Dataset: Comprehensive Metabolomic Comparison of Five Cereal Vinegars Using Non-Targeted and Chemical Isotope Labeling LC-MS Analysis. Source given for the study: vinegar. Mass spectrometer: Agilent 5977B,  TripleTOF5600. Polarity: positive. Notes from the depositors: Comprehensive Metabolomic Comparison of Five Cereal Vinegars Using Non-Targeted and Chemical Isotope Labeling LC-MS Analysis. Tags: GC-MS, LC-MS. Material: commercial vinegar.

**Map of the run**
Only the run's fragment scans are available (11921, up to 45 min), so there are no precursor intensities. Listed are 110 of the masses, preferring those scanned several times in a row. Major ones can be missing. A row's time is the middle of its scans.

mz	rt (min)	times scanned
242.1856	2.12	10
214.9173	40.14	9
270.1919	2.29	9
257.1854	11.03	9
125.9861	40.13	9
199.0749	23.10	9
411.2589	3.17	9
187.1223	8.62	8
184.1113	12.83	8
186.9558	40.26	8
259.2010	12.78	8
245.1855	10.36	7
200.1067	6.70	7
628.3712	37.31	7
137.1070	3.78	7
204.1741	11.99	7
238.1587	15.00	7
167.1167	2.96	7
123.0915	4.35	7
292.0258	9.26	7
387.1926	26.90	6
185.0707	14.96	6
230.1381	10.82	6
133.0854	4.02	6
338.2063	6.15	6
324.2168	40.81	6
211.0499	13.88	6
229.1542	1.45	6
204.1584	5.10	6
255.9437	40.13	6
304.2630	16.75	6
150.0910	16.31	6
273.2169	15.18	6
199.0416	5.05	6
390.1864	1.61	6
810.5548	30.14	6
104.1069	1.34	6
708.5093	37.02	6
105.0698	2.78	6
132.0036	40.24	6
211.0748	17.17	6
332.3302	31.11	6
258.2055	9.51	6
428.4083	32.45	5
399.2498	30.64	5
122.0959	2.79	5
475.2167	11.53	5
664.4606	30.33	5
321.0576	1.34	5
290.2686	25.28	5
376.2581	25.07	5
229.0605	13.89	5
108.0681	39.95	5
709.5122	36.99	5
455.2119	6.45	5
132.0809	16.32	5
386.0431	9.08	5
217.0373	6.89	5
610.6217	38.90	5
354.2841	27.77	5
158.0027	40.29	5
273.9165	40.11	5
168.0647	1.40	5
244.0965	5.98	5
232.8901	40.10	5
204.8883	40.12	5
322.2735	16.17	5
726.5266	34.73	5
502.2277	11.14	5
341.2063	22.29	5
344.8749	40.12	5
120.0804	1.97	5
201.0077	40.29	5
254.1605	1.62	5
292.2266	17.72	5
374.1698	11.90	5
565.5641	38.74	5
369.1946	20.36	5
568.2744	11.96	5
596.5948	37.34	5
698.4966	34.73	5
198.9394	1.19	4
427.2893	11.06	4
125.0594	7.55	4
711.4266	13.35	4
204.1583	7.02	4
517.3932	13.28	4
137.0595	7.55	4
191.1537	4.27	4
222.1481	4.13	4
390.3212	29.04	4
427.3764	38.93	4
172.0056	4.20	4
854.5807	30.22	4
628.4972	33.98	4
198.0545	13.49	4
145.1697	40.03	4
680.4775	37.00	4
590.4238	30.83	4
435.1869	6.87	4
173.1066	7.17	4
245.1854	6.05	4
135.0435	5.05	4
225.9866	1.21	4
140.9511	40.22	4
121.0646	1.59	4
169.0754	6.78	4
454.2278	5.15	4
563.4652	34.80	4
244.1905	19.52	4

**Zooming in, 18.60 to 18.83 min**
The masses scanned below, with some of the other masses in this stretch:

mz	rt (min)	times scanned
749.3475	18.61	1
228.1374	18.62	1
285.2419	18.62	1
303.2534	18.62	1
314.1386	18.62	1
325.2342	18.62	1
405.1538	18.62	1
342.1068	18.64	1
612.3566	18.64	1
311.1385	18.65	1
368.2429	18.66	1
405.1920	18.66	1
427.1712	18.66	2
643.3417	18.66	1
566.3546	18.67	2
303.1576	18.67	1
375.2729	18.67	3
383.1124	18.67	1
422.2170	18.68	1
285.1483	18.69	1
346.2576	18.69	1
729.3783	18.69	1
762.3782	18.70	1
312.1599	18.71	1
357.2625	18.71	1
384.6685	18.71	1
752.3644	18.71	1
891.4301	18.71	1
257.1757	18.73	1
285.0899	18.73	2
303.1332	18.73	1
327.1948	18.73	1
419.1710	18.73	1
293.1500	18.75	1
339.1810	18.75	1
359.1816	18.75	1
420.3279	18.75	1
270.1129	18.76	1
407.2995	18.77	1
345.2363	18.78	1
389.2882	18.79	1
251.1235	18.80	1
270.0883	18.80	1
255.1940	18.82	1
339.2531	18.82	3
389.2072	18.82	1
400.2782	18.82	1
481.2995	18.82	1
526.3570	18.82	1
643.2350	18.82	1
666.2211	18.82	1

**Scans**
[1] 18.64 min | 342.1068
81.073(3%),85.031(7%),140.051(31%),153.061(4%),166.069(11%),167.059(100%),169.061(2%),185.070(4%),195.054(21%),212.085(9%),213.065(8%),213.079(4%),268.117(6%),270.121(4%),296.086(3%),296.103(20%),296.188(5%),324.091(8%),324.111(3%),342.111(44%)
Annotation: C17H16N3O5+; most likely C17H15N3O5 as [M+H]+. No structure assigned.
Peaks:
m/z 342.111 precursor
m/z 296.103 C16H14N3O3+ (loss of CH2O2)
m/z 213.065 C12H9N2O2+ (loss of C5H7NO3)
m/z 195.054 C12H7N2O+ (loss of C5H9NO4)
m/z 167.059 C8H9NO3+•
m/z 140.051 C10H6N+
Structure candidates for C17H15N3O5 [M+H]+, most likely first:
O=C(O)CCC(NC(=O)c1nccc2c1[nH]c1ccccc12)C(=O)O (in silico) (0.10)
O=C(O)CCC(NC(=O)c1cc2c(cn1)[nH]c1ccccc12)C(=O)O (in silico) (0.09)
other (0.81)

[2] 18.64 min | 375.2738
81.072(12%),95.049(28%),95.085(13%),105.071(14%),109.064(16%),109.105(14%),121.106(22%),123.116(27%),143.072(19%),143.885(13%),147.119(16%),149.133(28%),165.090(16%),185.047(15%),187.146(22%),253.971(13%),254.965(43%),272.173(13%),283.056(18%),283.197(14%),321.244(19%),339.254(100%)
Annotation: Ion formula probably C20H39O6+.

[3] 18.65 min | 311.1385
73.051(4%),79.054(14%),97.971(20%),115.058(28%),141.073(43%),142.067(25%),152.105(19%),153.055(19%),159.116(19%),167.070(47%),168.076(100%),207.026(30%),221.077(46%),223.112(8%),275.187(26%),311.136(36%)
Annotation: C18H19N2O3+; most likely C18H18N2O3 as [M+H]+. No structure assigned. Some main peaks are unassigned, so the spectrum may be mixed.

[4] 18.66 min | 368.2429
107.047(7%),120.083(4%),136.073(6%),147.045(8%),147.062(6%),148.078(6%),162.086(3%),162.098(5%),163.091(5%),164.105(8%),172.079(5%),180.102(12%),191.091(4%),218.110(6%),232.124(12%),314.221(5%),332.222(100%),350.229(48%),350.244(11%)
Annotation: Ion formula C20H34NO5+; adduct and structure open.
Peaks:
m/z 332.222 C20H30NO3+ (loss of 2 H2O)
m/z 180.102 C10H14NO2+ (loss of C10H20O3)
m/z 147.045 C9H7O2+

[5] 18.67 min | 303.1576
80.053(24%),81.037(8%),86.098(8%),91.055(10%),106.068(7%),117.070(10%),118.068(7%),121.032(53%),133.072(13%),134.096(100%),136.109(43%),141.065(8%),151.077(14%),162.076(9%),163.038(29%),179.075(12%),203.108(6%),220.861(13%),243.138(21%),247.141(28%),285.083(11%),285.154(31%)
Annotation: Ion formula probably C18H23O4+. A better scan would help confirm this. Some main peaks are unassigned, so the spectrum may be mixed.

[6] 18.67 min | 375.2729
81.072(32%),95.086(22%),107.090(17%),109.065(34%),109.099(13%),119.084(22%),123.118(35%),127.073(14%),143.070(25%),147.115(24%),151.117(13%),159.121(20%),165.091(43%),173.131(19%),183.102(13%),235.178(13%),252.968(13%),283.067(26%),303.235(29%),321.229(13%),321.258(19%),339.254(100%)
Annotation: Ion formula probably C20H39O6+.
Peaks:
m/z 339.254 C20H35O4+ (loss of 2 H2O)
m/z 321.229 C16H33O6+ (loss of C4H6)
m/z 183.102 C10H15O3+
m/z 165.091 C10H13O2+
m/z 143.070 C7H11O3+
m/z 123.118 C9H15+
m/z 109.065 C7H9O+
m/z 95.086 C7H11+

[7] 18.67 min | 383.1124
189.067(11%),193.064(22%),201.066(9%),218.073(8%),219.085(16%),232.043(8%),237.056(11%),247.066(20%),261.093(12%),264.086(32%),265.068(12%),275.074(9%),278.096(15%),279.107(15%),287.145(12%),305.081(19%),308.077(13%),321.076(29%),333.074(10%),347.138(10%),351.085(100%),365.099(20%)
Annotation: Ion formula probably C21H19O7+.
Peaks:
m/z 351.085 C20H15O6+ (loss of CH4O)
m/z 333.074 C20H13O5+
m/z 321.076 C19H13O5+ (loss of C2H6O2)
m/z 305.081 C19H13O4+ (loss of C2H6O3)
m/z 261.093 C18H13O2+ (loss of C3H6O5)
m/z 237.056 C15H9O3+ (loss of C6H10O4)
m/z 193.064 C14H9O+ (loss of C7H10O6)

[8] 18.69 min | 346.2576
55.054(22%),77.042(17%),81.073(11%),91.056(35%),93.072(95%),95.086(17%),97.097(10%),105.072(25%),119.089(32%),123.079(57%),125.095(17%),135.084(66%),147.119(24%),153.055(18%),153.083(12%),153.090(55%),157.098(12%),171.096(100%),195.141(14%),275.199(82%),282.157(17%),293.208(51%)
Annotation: C18H36NO5+; most likely C18H32O5 as [M+NH4]+. No structure assigned. Some main peaks are unassigned, so the spectrum may be mixed.

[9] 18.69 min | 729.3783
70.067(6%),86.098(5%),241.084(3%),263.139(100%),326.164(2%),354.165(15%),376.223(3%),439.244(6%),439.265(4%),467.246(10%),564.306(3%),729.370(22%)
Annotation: Tentative formulas, best first: C38H58NaO12+ 0.17. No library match.

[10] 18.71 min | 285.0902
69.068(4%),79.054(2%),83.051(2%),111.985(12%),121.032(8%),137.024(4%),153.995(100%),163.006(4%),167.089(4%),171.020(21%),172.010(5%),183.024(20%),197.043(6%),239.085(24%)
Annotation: C12H17N2O4S+; most likely C12H16N2O4S as [M+H]+. No structure assigned.
Peaks:
m/z 239.085 C11H15N2O2S+ (loss of CH2O2)
m/z 167.089 C10H15S+ (loss of C2H2N2O4)
m/z 163.006 C5H7O4S+ (loss of C7H10N2)
m/z 153.995 C6H4NO2S+ (loss of C6H13NO2)
m/z 121.032 C4H9O2S+ (loss of C8H8N2O2)
m/z 111.985 C4H2NOS+ (loss of C8H15NO3)
Structure candidates for C12H16N2O4S [M+H]+, most likely first:
CC(=O)c1nc(C(=O)NC(CC(C)C)C(=O)O)cs1 (in silico) (0.18)
other (0.82)

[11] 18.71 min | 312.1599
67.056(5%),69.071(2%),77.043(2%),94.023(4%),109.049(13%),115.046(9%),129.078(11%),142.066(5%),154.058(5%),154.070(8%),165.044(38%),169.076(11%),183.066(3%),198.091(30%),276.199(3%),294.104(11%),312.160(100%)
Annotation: Low-mass fragments fit 142.066 C10H8N+, 109.049 C3H9O4+. No formula scored well. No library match.

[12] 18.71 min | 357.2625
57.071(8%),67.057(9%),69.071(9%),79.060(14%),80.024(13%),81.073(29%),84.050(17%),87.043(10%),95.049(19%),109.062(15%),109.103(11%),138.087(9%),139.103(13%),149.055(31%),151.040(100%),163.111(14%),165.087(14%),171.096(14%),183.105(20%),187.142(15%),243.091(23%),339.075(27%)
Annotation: Ion formula C20H37O5+; adduct and structure open. Some main peaks are unassigned, so the spectrum may be mixed.

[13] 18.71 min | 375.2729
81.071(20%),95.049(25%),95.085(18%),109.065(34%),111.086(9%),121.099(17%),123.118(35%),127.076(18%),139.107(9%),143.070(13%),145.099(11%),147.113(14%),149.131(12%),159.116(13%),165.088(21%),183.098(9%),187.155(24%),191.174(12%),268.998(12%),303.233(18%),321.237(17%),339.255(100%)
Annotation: Ion formula probably C20H39O6+.
Peaks:
m/z 339.255 C20H35O4+ (loss of 2 H2O)
m/z 303.233 C20H31O2+
m/z 143.070 C7H11O3+
m/z 127.076 C7H11O2+
m/z 123.118 C9H15+
m/z 109.065 C7H9O+
m/z 95.085 C7H11+
m/z 95.049 C6H7O+
m/z 81.071 C6H9+

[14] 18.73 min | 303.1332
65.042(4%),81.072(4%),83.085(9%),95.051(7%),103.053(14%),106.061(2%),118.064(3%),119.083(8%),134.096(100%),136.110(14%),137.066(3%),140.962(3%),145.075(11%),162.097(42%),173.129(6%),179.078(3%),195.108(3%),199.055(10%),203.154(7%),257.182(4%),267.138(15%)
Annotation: Ion formula probably C16H19N2O4+.
Peaks:
m/z 203.154 C13H19N2+ (loss of C3O4)
m/z 134.096 C9H12N+ (loss of C7H7NO4)
m/z 119.083 C4H11N2O2+ (loss of C12H8O2)
m/z 83.085 C6H11+
Structure candidates for C16H18N2O4 [M+H]+, most likely first:
Cc1noc(C)c1C(=O)OC(C(=O)N(C)C)c1ccccc1 (0.17)
other (0.83)

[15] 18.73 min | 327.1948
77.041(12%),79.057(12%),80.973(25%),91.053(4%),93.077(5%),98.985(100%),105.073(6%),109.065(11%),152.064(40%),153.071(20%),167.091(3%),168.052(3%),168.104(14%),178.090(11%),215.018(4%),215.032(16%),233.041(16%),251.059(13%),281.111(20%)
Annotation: Ion formula probably C21H27O3+. The call may need more than this one scan. Some main peaks are unassigned, so the spectrum may be mixed.

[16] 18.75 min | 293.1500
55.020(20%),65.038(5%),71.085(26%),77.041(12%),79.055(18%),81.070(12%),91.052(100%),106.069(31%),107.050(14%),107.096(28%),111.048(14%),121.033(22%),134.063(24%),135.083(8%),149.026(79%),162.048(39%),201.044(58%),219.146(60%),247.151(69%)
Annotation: Low-mass fragments fit 107.050 C7H7O+, 81.070 C6H9+, 79.055 C6H7+, 71.085 C5H11+, 65.038 C5H5+. No formula scored well. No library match.

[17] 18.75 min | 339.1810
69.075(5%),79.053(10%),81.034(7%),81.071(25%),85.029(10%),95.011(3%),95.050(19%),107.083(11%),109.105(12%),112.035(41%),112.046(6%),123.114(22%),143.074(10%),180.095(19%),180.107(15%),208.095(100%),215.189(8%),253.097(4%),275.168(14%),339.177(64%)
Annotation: Low-mass fragments fit 95.050 C6H7O+, 85.029 C4H5O2+, 81.071 C6H9+. No formula scored well. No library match.

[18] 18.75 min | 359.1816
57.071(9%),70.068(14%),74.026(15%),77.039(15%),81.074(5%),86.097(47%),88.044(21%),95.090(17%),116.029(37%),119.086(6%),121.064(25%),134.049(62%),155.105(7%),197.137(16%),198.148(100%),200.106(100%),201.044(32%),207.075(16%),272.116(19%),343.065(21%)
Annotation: Low-mass fragments fit 119.086 C9H11+, 86.097 C5H12N+, 77.039 C6H5+, 57.071 C4H9+. No formula scored well. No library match.

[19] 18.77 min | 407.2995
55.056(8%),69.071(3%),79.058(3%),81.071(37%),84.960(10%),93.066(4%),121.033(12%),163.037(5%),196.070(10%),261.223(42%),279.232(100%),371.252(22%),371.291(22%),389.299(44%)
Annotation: Ion formula probably C21H43O7+.
Peaks:
m/z 279.232 C18H31O2+
m/z 261.223 C18H29O+
m/z 81.071 C6H9+

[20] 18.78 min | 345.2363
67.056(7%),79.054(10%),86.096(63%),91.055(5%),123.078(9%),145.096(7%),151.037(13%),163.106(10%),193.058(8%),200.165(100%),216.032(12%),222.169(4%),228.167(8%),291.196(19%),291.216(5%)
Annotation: Low-mass fragments fit 91.055 C7H7+, 86.096 C5H12N+, 79.054 C6H7+. Tentative formulas, best first: C17H33N2O5+ 0.14. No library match.

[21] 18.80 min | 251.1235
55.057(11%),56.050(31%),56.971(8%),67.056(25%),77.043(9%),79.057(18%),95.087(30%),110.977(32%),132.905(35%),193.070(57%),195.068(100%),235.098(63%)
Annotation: Low-mass fragments fit 95.087 C7H11+, 56.050 C3H6N+. No formula scored well. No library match.

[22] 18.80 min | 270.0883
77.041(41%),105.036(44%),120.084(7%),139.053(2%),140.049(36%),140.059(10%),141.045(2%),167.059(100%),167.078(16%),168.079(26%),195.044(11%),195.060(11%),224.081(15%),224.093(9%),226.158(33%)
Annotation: Tentative formulas, best first: C11H13FN3O4+ 0.24. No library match.

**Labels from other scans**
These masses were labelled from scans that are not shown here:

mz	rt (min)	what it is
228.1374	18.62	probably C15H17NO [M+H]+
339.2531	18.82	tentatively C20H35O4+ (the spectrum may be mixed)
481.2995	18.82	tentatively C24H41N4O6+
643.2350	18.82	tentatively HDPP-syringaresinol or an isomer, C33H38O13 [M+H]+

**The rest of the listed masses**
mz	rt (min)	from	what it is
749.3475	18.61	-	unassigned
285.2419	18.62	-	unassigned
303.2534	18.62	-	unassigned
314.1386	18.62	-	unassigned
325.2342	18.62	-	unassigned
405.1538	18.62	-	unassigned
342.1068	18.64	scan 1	probably C17H15N3O5 [M+H]+
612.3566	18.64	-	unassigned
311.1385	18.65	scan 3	probably C18H18N2O3 [M+H]+ (the spectrum may be mixed)
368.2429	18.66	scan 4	C20H34NO5+
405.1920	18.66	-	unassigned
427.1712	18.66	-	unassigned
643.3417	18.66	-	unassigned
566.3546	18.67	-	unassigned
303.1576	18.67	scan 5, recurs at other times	tentatively C18H23O4+ (the spectrum may be mixed) (perhaps background, or a peak's tail)
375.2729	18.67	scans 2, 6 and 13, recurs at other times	tentatively C20H39O6+ (perhaps background, or a peak's tail)
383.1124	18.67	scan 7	tentatively C21H19O7+
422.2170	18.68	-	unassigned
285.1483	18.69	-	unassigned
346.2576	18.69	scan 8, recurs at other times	probably C18H32O5 [M+NH4]+ (the spectrum may be mixed) (perhaps background, or a peak's tail)
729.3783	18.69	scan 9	unassigned
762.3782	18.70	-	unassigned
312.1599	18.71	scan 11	unassigned
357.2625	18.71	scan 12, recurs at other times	probably C20H37O5+ (the spectrum may be mixed) (perhaps background, or a peak's tail)
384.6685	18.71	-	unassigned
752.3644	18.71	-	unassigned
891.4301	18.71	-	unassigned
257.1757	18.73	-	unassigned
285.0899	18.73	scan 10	probably C12H16N2O4S [M+H]+
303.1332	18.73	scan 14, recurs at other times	tentatively C16H19N2O4+ (perhaps background, or a peak's tail)
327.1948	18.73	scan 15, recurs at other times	tentatively C21H27O3+ (the spectrum may be mixed) (perhaps background, or a peak's tail)
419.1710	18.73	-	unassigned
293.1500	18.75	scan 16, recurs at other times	unassigned (perhaps background, or a peak's tail)
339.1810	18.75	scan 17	unassigned
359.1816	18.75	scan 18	unassigned
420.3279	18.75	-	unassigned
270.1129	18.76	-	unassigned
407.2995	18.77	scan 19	tentatively C21H43O7+
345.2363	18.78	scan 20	unassigned
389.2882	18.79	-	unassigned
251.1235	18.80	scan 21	unassigned
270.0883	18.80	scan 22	unassigned
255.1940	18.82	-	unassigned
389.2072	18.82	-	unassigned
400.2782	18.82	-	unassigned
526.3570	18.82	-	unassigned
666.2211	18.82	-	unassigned